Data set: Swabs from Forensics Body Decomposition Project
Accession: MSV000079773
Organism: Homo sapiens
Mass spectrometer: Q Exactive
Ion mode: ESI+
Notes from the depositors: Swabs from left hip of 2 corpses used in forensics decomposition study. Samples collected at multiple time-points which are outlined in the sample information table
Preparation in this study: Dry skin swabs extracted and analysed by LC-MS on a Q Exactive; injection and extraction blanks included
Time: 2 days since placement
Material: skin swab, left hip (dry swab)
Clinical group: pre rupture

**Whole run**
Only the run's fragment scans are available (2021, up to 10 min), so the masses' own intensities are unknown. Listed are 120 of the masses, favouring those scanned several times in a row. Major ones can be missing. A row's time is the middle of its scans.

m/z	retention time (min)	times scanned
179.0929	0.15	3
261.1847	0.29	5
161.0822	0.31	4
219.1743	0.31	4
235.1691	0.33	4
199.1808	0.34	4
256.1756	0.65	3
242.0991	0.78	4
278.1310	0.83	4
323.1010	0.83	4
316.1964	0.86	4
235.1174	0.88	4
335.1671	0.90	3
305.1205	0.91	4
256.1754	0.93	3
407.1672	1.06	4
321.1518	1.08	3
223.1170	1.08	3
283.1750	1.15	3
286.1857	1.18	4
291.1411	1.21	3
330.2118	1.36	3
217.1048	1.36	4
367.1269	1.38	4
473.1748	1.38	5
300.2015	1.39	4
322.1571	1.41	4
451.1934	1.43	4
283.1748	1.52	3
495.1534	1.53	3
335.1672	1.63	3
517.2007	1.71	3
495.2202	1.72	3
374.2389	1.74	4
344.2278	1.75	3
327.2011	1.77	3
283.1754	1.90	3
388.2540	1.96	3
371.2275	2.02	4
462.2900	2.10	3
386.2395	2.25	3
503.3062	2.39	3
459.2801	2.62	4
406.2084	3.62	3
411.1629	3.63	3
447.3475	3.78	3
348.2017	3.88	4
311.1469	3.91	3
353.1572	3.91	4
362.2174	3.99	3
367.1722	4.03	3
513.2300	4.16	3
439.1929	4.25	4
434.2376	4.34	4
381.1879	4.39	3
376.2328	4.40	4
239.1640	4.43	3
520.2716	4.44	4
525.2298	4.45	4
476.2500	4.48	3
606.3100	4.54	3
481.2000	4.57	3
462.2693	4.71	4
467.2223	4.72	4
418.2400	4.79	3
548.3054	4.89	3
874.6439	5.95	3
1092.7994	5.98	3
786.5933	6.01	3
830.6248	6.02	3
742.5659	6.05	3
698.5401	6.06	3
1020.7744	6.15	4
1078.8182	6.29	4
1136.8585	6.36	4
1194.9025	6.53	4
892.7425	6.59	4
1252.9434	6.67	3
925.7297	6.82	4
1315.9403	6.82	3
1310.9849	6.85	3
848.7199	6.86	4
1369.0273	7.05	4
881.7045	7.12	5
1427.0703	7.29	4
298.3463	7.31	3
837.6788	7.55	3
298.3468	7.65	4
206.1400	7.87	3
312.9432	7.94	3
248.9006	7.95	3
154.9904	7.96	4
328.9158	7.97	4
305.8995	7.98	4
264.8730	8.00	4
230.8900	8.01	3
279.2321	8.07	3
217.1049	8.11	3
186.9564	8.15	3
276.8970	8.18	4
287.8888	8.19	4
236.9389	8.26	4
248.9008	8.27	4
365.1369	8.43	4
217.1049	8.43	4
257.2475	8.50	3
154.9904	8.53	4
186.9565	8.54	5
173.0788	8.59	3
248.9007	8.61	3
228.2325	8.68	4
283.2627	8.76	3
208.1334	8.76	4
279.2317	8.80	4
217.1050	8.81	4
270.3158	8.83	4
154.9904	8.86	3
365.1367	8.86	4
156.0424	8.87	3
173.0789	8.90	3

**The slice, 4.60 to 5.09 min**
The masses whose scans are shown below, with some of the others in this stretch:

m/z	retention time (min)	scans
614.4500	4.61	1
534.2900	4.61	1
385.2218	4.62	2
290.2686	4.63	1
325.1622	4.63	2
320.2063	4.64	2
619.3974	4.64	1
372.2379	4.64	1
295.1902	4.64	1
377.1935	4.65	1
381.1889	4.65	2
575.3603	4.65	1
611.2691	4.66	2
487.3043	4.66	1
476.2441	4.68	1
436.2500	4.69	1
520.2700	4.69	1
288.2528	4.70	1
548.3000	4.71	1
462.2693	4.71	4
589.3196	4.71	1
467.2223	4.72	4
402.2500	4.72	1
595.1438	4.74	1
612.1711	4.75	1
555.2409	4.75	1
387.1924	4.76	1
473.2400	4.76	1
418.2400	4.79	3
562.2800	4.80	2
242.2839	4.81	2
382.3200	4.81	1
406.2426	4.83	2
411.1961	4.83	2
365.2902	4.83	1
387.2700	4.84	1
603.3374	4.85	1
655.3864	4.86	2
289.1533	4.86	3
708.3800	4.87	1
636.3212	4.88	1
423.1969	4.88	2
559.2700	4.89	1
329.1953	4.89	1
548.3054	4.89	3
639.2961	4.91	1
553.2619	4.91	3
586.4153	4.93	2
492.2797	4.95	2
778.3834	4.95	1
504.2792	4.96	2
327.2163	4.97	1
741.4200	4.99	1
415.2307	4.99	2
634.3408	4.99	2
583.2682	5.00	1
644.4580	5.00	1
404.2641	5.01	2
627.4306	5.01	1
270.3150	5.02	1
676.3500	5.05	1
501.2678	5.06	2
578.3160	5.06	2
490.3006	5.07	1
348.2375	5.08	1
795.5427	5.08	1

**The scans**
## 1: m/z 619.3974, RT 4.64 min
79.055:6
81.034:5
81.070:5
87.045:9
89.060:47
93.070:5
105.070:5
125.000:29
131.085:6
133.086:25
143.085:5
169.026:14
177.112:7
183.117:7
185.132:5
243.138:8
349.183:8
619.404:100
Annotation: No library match. Formula: undetermined. Fragments with one fitting formula: 143.085 C11H11+, 131.085 C10H11+, 105.070 C8H9+, 93.070 C7H9+, 89.060 C4H9O2+, 87.045 C4H7O2+, 81.070 C6H9+, 79.055 C6H7+.

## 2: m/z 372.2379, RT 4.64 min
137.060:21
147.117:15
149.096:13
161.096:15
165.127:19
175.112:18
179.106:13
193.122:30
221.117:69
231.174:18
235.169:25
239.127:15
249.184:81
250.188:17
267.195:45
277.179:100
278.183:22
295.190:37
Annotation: Likely formula C19H30O6 ([M+NH4]+, ion C19H34NO6+).
Peaks: 137.060: C8H9O2+ | 147.117: C11H15+ | 149.096: C10H13O+ | 161.096: C11H13O+ | 165.127: C11H17O+ | 175.112: C12H15O+ | 179.106: C11H15O2+ | 193.122: C12H17O2+ | 231.174: C16H23O+ | 235.169: C15H23O2+ | 239.127: C13H19O4+ | 249.184: C16H25O2+ | 267.195: C16H27O3+ | 277.179: C17H25O3+ | 295.190: C17H27O4+ loss of C2H7NO2

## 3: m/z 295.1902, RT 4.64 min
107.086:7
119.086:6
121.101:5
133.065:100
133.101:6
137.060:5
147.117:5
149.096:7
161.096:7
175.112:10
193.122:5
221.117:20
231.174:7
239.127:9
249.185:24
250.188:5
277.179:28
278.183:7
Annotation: Ion formula C17H27O4+; adduct and structure open.
Peaks: 107.086: C8H11+ | 119.086: C9H11+ | 121.101: C9H13+ | 133.065: C9H9O+ | 137.060: C8H9O2+ | 147.117: C11H15+ | 149.096: C10H13O+ | 161.096: C11H13O+ | 175.112: C12H15O+ | 193.122: C12H17O2+ | 221.117: C13H17O3+ loss of C4H10O | 231.174: C16H23O+ loss of CH2O2 + H2O | 239.127: C13H19O4+ loss of C4H8 | 249.185: C16H25O2+ loss of CH2O2 | 277.179: C17H25O3+ loss of H2O

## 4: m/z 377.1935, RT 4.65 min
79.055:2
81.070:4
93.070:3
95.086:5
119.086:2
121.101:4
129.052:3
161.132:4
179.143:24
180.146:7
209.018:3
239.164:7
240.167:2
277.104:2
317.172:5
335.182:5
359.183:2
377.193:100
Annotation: Elutes with scan 2, and together they fit one molecule, C19H30O6, as [M+NH4]+ there and [M+Na]+ here. The ion is then C19H30NaO6+.
Peaks: 79.055: C6H7+ | 81.070: C6H9+ | 93.070: C7H9+ | 95.086: C7H11+ | 119.086: C9H11+ | 121.101: C9H13+ | 129.052: C4H10NaO3+ | 161.132: C12H17+ | 179.143: C12H19O+ | 277.104: C13H18NaO5+ | 317.172: C17H26NaO4+ loss of C2H4O2 | 335.182: C17H28NaO5+ loss of C2H2O | 359.183: C19H28NaO5+ loss of H2O | 377.193: C19H30NaO6+ precursor

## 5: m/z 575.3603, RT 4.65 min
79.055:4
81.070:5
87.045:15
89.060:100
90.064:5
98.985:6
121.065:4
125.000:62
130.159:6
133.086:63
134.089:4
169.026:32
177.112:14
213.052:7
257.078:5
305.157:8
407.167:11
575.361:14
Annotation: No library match. Formula: undetermined. Fragments with one fitting formula: 130.159 C8H20N+, 89.060 C4H9O2+, 87.045 C4H7O2+.

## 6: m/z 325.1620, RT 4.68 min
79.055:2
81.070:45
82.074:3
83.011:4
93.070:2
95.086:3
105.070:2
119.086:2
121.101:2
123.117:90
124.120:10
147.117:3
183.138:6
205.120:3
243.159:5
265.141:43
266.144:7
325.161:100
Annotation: Likely formula C15H26O6 ([M+Na]+, ion C15H26NaO6+). Class: Carboxylic acids and derivatives.
Peaks: 81.070: C6H9+ | 83.011: C2H4NaO2+ | 123.117: C9H15+ | 183.138: C11H19O2+ | 265.141: C13H22NaO4+ loss of C2H4O2 | 325.161: C15H26NaO6+ precursor
Possible structures for C15H26O6 [M+Na]+ (probability): (3,6-diacetyloxy-2,4-dimethylheptyl) acetate, CC(=O)OCC(C)C(OC(C)=O)C(C)CC(C)OC(C)=O: 0.05 | [(3R,4S,6R)-4,6-diacetyloxy-7-methyloctan-3-yl] acetate, CCC(OC(C)=O)C(CC(OC(C)=O)C(C)C)OC(C)=O: 0.04 | CCCCCC(OC(C)=O)C(CCOC(C)=O)OC(C)=O (in silico): 0.03 | none of these: 0.88

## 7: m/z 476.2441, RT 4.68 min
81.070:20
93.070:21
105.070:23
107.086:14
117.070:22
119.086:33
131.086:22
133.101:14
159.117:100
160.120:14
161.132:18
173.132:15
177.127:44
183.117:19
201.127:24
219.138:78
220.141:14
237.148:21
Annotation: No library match. Tentative formulas, best first: C29H34NO5+, score 0.55. Assuming C29H34NO5+: fragments: 237.148 C14H21O3+, 219.138 C14H19O2+, 201.127 C14H17O+, 183.117 C14H15+, 177.127 C12H17O+, 173.132 C13H17+, 161.132 C12H17+, 159.117 C12H15+, 131.086 C10H11+, 119.086 C9H11+, 117.070 C9H9+, 107.086 C8H11+, 105.070 C8H9+, 93.070 C7H9+, 81.070 C6H9+.

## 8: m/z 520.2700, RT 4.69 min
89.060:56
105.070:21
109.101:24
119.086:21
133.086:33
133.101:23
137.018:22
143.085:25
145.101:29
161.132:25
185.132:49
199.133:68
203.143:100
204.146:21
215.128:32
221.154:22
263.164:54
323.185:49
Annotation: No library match. Formula: undetermined. Fragments with one fitting formula: 161.132 C12H17+, 145.101 C11H13+, 143.085 C11H11+, 119.086 C9H11+, 109.101 C8H13+, 105.070 C8H9+, 89.060 C4H9O2+.

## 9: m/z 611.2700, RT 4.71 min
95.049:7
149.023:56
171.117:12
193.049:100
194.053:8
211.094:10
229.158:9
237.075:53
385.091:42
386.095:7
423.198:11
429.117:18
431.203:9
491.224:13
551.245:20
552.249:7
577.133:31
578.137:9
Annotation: Likely formula C28H44O13 ([M+Na]+, ion C28H44NaO13+). Another ion of the same compound would help confirm this.
Peaks: 95.049: C6H7O+ | 149.023: C8H5O3+ | 171.117: C13H15+ | 193.049: C10H9O4+ | 211.094: C9H16NaO4+ | 423.198: C20H32NaO8+ | 431.203: C22H32NaO7+ | 491.224: C24H36NaO9+ | 551.245: C26H40NaO11+ loss of C2H4O2

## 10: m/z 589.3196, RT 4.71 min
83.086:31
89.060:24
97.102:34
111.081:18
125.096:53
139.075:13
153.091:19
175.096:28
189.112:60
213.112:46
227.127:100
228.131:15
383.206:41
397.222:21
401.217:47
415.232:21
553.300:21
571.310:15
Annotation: Best ion formula, uncertain: C29H49O12+.
Peaks: 83.086: C6H11+ | 89.060: C4H9O2+ | 97.102: C7H13+ | 111.081: C7H11O+ | 125.096: C8H13O+ | 139.075: C8H11O2+ | 153.091: C9H13O2+ | 175.096: C8H15O4+ | 189.112: C9H17O4+ | 213.112: C11H17O4+ | 227.127: C12H19O4+ | 383.206: C20H31O7+ | 397.222: C21H33O7+ | 401.217: C20H33O8+ | 415.232: C21H35O8+ | 553.300: C29H45O10+ loss of 2 H2O | 571.310: C29H47O11+ loss of H2O

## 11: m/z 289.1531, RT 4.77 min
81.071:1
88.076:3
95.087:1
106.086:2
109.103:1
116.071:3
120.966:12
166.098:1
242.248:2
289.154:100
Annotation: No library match. Formula: undetermined. Fragments with one fitting formula: 116.071 C5H10NO2+, 106.086 C4H12NO2+, 95.087 C7H11+, 88.076 C4H10NO+, 81.071 C6H9+.

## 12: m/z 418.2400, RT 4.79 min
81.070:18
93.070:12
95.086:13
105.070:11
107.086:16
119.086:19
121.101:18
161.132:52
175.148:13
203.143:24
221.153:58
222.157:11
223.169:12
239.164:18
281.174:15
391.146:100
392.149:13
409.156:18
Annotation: Likely formula C20H32O8 ([M+NH4]+, ion C20H36NO8+).
Peaks: 81.070: C6H9+ | 93.070: C7H9+ | 95.086: C7H11+ | 105.070: C8H9+ | 107.086: C8H11+ | 119.086: C9H11+ | 121.101: C9H13+ | 161.132: C12H17+ | 175.148: C13H19+ | 203.143: C14H19O+ | 221.153: C14H21O2+ | 223.169: C14H23O2+ | 239.164: C14H23O3+ | 281.174: C16H25O4+

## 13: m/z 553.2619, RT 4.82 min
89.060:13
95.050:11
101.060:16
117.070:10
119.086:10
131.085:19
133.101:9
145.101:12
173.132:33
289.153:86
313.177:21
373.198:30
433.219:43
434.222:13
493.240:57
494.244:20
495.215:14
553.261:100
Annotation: Likely formula C26H42O11 ([M+Na]+, ion C26H42NaO11+). A better scan would help confirm this.
Peaks: 89.060: C4H9O2+ | 95.050: C6H7O+ | 101.060: C5H9O2+ | 117.070: C9H9+ | 119.086: C9H11+ | 131.085: C10H11+ | 145.101: C11H13+ | 173.132: C13H17+ | 313.177: C18H26NaO3+ | 373.198: C20H30NaO5+ | 433.219: C22H34NaO7+ | 493.240: C24H38NaO9+ loss of C2H4O2 | 553.261: C26H42NaO11+ precursor

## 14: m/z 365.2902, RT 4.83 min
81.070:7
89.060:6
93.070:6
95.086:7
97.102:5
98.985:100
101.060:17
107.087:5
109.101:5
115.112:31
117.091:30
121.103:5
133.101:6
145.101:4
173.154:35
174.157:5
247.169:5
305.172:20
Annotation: Best ion formula, uncertain: C19H41O6+.

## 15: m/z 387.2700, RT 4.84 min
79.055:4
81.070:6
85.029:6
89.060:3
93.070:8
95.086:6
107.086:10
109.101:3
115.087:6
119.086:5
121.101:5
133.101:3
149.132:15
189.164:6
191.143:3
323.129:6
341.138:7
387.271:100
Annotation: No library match. Formula: undetermined. Fragments with one fitting formula: 149.132 C11H17+, 121.101 C9H13+, 119.086 C9H11+, 115.087 C5H11N2O+, 109.101 C8H13+, 107.086 C8H11+, 95.086 C7H11+, 93.070 C7H9+, 89.060 C4H9O2+, 85.029 C4H5O2+, 81.070 C6H9+, 79.055 C6H7+.

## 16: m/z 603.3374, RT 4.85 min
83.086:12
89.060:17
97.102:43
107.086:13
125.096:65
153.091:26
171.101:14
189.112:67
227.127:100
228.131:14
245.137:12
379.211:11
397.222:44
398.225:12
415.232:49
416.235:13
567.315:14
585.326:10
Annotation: Best ion formula, uncertain: C30H51O12+.
Peaks: 83.086: C6H11+ | 89.060: C4H9O2+ | 97.102: C7H13+ | 107.086: C8H11+ | 125.096: C8H13O+ | 153.091: C9H13O2+ | 171.101: C9H15O3+ | 189.112: C9H17O4+ | 227.127: C12H19O4+ | 245.137: C12H21O5+ | 379.211: C21H31O6+ | 397.222: C21H33O7+ | 415.232: C21H35O8+ | 567.315: C30H47O10+ loss of 2 H2O | 585.326: C30H49O11+ loss of H2O

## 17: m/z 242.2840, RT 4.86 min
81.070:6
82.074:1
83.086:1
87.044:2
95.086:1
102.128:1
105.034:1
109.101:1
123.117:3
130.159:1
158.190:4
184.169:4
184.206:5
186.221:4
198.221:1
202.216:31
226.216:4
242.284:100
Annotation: Ion formula C16H36N+; adduct and structure open.

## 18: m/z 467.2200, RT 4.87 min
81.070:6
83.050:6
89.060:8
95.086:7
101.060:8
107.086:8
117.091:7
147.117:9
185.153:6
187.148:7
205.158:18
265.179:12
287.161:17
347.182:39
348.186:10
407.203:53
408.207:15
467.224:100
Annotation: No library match. Tentative formulas, best first: C31H31O4+, score 0.24. Fragments with one fitting formula: 147.117 C11H15+, 107.086 C8H11+, 95.086 C7H11+, 89.060 C4H9O2+, 83.050 C5H7O+, 81.070 C6H9+.

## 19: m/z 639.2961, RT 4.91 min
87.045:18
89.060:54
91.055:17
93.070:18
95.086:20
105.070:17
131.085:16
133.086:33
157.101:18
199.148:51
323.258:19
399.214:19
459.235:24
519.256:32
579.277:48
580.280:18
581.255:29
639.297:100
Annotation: Likely formula C30H48O13 ([M+Na]+, ion C30H48NaO13+). Another ion of the same compound would help confirm this.
Peaks: 87.045: C4H7O2+ | 89.060: C4H9O2+ | 91.055: C7H7+ | 93.070: C7H9+ | 95.086: C7H11+ | 105.070: C8H9+ | 131.085: C10H11+ | 157.101: C12H13+ | 199.148: C15H19+ | 399.214: C22H32NaO5+ | 459.235: C24H36NaO7+ | 519.256: C26H40NaO9+ | 579.277: C28H44NaO11+ loss of C2H4O2 | 581.255: C27H42NaO12+ loss of C3H6O | 639.297: C30H48NaO13+ precursor

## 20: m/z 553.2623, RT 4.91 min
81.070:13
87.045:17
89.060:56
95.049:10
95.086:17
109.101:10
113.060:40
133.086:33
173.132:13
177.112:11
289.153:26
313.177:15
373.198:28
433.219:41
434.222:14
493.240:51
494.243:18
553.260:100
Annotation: Likely formula C26H42O11 ([M+Na]+, ion C26H42NaO11+). A better scan would help confirm this.
Peaks: 81.070: C6H9+ | 87.045: C4H7O2+ | 89.060: C4H9O2+ | 95.049: C6H7O+ | 95.086: C7H11+ | 109.101: C8H13+ | 113.060: C6H9O2+ | 173.132: C13H17+ | 313.177: C18H26NaO3+ | 373.198: C20H30NaO5+ | 433.219: C22H34NaO7+ | 493.240: C24H38NaO9+ loss of C2H4O2 | 553.260: C26H42NaO11+ precursor

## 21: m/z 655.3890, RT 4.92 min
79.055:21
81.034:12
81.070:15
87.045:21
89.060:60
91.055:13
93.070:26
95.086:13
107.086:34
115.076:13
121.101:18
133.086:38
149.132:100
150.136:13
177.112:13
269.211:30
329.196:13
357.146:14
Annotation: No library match. Tentative formulas, best first: C35H61O7P2+, score 0.35; C31H59O14+, score 0.35. Fragments with one fitting formula: 149.132 C11H17+, 121.101 C9H13+, 107.086 C8H11+, 95.086 C7H11+, 93.070 C7H9+, 91.055 C7H7+, 89.060 C4H9O2+, 87.045 C4H7O2+, 81.070 C6H9+, 79.055 C6H7+.

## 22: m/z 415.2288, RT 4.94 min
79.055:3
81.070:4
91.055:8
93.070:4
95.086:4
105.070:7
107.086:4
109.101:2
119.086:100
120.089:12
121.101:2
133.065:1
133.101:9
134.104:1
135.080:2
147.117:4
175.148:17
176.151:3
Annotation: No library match. Formula: undetermined. Fragments with one fitting formula: 119.086 C9H11+, 105.070 C8H9+, 91.055 C7H7+.

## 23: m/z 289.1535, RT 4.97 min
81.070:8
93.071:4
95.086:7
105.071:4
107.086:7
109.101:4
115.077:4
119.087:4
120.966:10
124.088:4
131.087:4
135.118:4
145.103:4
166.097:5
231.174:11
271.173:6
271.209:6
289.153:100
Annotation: Best ion formula, uncertain: C16H21N2O3+. This spectrum alone may not be enough to confirm it.

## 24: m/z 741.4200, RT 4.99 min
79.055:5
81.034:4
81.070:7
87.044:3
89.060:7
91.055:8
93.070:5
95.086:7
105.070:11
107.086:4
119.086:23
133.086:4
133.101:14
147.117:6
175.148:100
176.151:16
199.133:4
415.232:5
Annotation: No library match. Tentative formulas, best first: C42H61O11+, score 0.33. Fragments with one fitting formula: 147.117 C11H15+, 119.086 C9H11+, 105.070 C8H9+, 95.086 C7H11+, 93.070 C7H9+, 91.055 C7H7+, 89.060 C4H9O2+, 81.070 C6H9+.

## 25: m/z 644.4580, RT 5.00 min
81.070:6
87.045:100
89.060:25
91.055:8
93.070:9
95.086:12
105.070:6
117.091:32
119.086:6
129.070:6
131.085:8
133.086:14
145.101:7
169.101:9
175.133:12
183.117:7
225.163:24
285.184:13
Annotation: Best ion formula, uncertain: C31H66NO12+. This spectrum alone may not be enough to confirm it.
Peaks: 81.070: C6H9+ | 87.045: C4H7O2+ | 89.060: C4H9O2+ | 91.055: C7H7+ | 93.070: C7H9+ | 95.086: C7H11+ | 105.070: C8H9+ | 117.091: C6H13O2+ | 119.086: C9H11+ | 129.070: C10H9+ | 131.085: C10H11+ | 145.101: C11H13+ | 169.101: C13H13+ | 175.133: C9H19O3+ | 183.117: C14H15+ | 225.163: C17H21+ | 285.184: C19H25O2+

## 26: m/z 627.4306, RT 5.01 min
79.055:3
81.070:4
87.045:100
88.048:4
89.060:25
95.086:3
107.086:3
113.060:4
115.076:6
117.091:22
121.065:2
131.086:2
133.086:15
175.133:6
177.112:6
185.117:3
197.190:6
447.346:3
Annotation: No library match. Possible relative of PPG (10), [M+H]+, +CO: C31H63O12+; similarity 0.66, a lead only. Tentative formulas, best first: C31H63O12+, score 0.32. Fragments with one fitting formula: 89.060 C4H9O2+, 87.045 C4H7O2+.

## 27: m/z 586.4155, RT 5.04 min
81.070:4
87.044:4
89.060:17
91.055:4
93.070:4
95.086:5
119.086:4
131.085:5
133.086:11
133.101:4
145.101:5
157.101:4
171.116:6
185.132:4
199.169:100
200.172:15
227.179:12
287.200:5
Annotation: [M+NH4]+ of C28H56O11, probably CCCCCCCCCC(=O)OCCOCCOCCOCCOCCOCCOCCOCCOCCO.
Peaks: 87.044: C4H7O2+ | 89.060: C4H9O2+ (piece *CCOCCO) | 95.086: C7H11+ | 119.086: C9H11+ | 131.085: C10H11+ | 145.101: C11H13+ | 157.101: C12H13+ | 171.116: C13H15+ | 185.132: C14H17+ | 199.169: C12H23O2+ (piece *CCOC(=O)CCCCCCCCC) | 227.179: C17H23+ | 287.200: C19H27O2+
Possible structures for C28H56O11 [M+NH4]+ (probability): CCCCCCCCCC(=O)OCCOCCOCCOCCOCCOCCOCCOCCOCCO: 0.71 | none of these: 0.29

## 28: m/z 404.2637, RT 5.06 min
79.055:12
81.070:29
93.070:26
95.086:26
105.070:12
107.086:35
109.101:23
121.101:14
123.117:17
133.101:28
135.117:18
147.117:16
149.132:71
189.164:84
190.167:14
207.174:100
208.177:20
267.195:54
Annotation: Likely formula C20H34O7 ([M+NH4]+, ion C20H38NO7+).
Peaks: 79.055: C6H7+ | 81.070: C6H9+ | 93.070: C7H9+ | 95.086: C7H11+ | 105.070: C8H9+ | 107.086: C8H11+ | 109.101: C8H13+ | 121.101: C9H13+ | 123.117: C9H15+ | 135.117: C10H15+ | 147.117: C11H15+ | 149.132: C11H17+ | 189.164: C14H21+ | 207.174: C14H23O+ | 267.195: C16H27O3+

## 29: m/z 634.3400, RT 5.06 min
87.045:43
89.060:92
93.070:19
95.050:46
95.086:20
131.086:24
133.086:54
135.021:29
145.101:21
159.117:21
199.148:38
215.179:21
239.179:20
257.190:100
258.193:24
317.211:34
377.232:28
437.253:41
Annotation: Likely formula C30H48O13 ([M+NH4]+, ion C30H52NO13+). A better scan would help confirm this.
Peaks: 87.045: C4H7O2+ | 89.060: C4H9O2+ | 93.070: C7H9+ | 95.050: C6H7O+ | 95.086: C7H11+ | 131.086: C10H11+ | 145.101: C11H13+ | 159.117: C12H15+ | 199.148: C15H19+ | 215.179: C16H23+ | 239.179: C18H23+ | 257.190: C18H25O+ | 317.211: C20H29O3+ | 377.232: C22H33O5+ | 437.253: C24H37O7+

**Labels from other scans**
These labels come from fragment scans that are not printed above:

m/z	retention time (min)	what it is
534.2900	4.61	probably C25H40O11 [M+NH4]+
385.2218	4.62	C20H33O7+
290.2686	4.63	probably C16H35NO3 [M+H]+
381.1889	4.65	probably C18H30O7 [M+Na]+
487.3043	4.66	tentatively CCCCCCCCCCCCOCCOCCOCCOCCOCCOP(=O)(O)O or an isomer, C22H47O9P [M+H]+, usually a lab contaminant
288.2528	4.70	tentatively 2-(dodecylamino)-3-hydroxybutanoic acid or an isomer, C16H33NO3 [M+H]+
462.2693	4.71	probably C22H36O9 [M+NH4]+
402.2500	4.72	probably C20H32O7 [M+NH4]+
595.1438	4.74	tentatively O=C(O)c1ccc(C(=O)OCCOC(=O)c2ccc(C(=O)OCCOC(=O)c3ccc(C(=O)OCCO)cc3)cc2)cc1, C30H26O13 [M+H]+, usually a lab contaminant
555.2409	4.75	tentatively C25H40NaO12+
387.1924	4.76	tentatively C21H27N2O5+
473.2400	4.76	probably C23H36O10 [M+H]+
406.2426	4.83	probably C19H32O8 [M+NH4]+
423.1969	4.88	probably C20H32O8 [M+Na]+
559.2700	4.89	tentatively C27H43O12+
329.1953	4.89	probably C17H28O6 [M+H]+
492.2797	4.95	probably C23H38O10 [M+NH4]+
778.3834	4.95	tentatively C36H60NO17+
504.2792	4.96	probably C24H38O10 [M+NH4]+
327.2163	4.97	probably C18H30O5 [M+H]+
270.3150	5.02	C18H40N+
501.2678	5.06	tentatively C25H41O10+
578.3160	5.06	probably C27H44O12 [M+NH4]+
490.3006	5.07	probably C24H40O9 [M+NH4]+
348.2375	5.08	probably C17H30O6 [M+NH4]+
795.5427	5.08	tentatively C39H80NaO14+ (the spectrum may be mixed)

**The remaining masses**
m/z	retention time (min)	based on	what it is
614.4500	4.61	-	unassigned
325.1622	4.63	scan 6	probably C15H26O6 [M+Na]+
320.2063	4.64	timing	probably [M+NH4]+ of the molecule that gives 325.1622 (C15H26O6)
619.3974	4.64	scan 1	unassigned
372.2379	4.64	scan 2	probably C19H30O6 [M+NH4]+
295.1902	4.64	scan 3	C17H27O4+
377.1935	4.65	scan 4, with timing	probably [M+Na]+ of the molecule that gives 372.2379 (C19H30O6)
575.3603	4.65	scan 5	unassigned
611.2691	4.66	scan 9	probably C28H44O13 [M+Na]+
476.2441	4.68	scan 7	unassigned
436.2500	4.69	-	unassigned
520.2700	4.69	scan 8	unassigned
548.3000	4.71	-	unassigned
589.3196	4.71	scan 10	tentatively C29H49O12+
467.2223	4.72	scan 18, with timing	probably [M+Na]+ of the molecule that gives 462.2693 (C22H36O9)
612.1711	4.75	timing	probably [M+NH4]+ of the molecule that gives 595.1438 (C30H26O13), usually a lab contaminant
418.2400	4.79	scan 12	probably C20H32O8 [M+NH4]+
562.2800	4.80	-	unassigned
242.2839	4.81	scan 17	probably C16H36N+
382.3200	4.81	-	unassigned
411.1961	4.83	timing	probably [M+Na]+ of the molecule that gives 406.2426 (C19H32O8)
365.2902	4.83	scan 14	tentatively C19H41O6+
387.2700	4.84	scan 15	unassigned
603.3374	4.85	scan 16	tentatively C30H51O12+
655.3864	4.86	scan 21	unassigned
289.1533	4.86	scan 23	tentatively C16H21N2O3+
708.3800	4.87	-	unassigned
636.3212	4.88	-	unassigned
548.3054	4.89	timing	probably [M+NH4]+ of the molecule that gives 553.2619 (C26H42O11)
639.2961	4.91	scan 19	probably C30H48O13 [M+Na]+
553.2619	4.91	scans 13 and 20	probably C26H42O11 [M+Na]+
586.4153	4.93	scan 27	likely CCCCCCCCCC(=O)OCCOCCOCCOCCOCCOCCOCCOCCOCCO, C28H56O11 [M+NH4]+, usually a lab contaminant
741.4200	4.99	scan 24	unassigned
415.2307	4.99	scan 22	unassigned
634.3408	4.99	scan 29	probably C30H48O13 [M+NH4]+
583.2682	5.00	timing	probably [M+Na]+ of the molecule that gives 578.3160 (C27H44O12)
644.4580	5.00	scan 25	tentatively C31H66NO12+
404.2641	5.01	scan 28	probably C20H34O7 [M+NH4]+
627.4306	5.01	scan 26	unassigned
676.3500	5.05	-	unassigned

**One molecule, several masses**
- At 4.63 min, 2 masses probably come from one molecule, C15H26O6: 325.1622 [M+Na]+ and 320.2063 [M+NH4]+.
- At 4.64 min, 2 masses probably come from one molecule, C19H30O6: 372.2379 [M+NH4]+ and 377.1935 [M+Na]+.
- At 4.71 min, 2 masses probably come from one molecule, C22H36O9: 462.2693 [M+NH4]+ and 467.2223 [M+Na]+.
- At 4.74 min, 2 masses probably come from one molecule, tentatively O=C(O)c1ccc(C(=O)OCCOC(=O)c2ccc(C(=O)OCCOC(=O)c3ccc(C(=O)OCCO)cc3)cc2)cc1 (C30H26O13), usually a lab contaminant: 595.1438 [M+H]+ and 612.1711 [M+NH4]+.
- At 4.83 min, 2 masses probably come from one molecule, C19H32O8: 406.2426 [M+NH4]+ and 411.1961 [M+Na]+.
- At 4.91 min, 2 masses probably come from one molecule, C26H42O11: 553.2619 [M+Na]+ and 548.3054 [M+NH4]+.
- At 5.06 min, 2 masses probably come from one molecule, C27H44O12: 578.3160 [M+NH4]+ and 583.2682 [M+Na]+.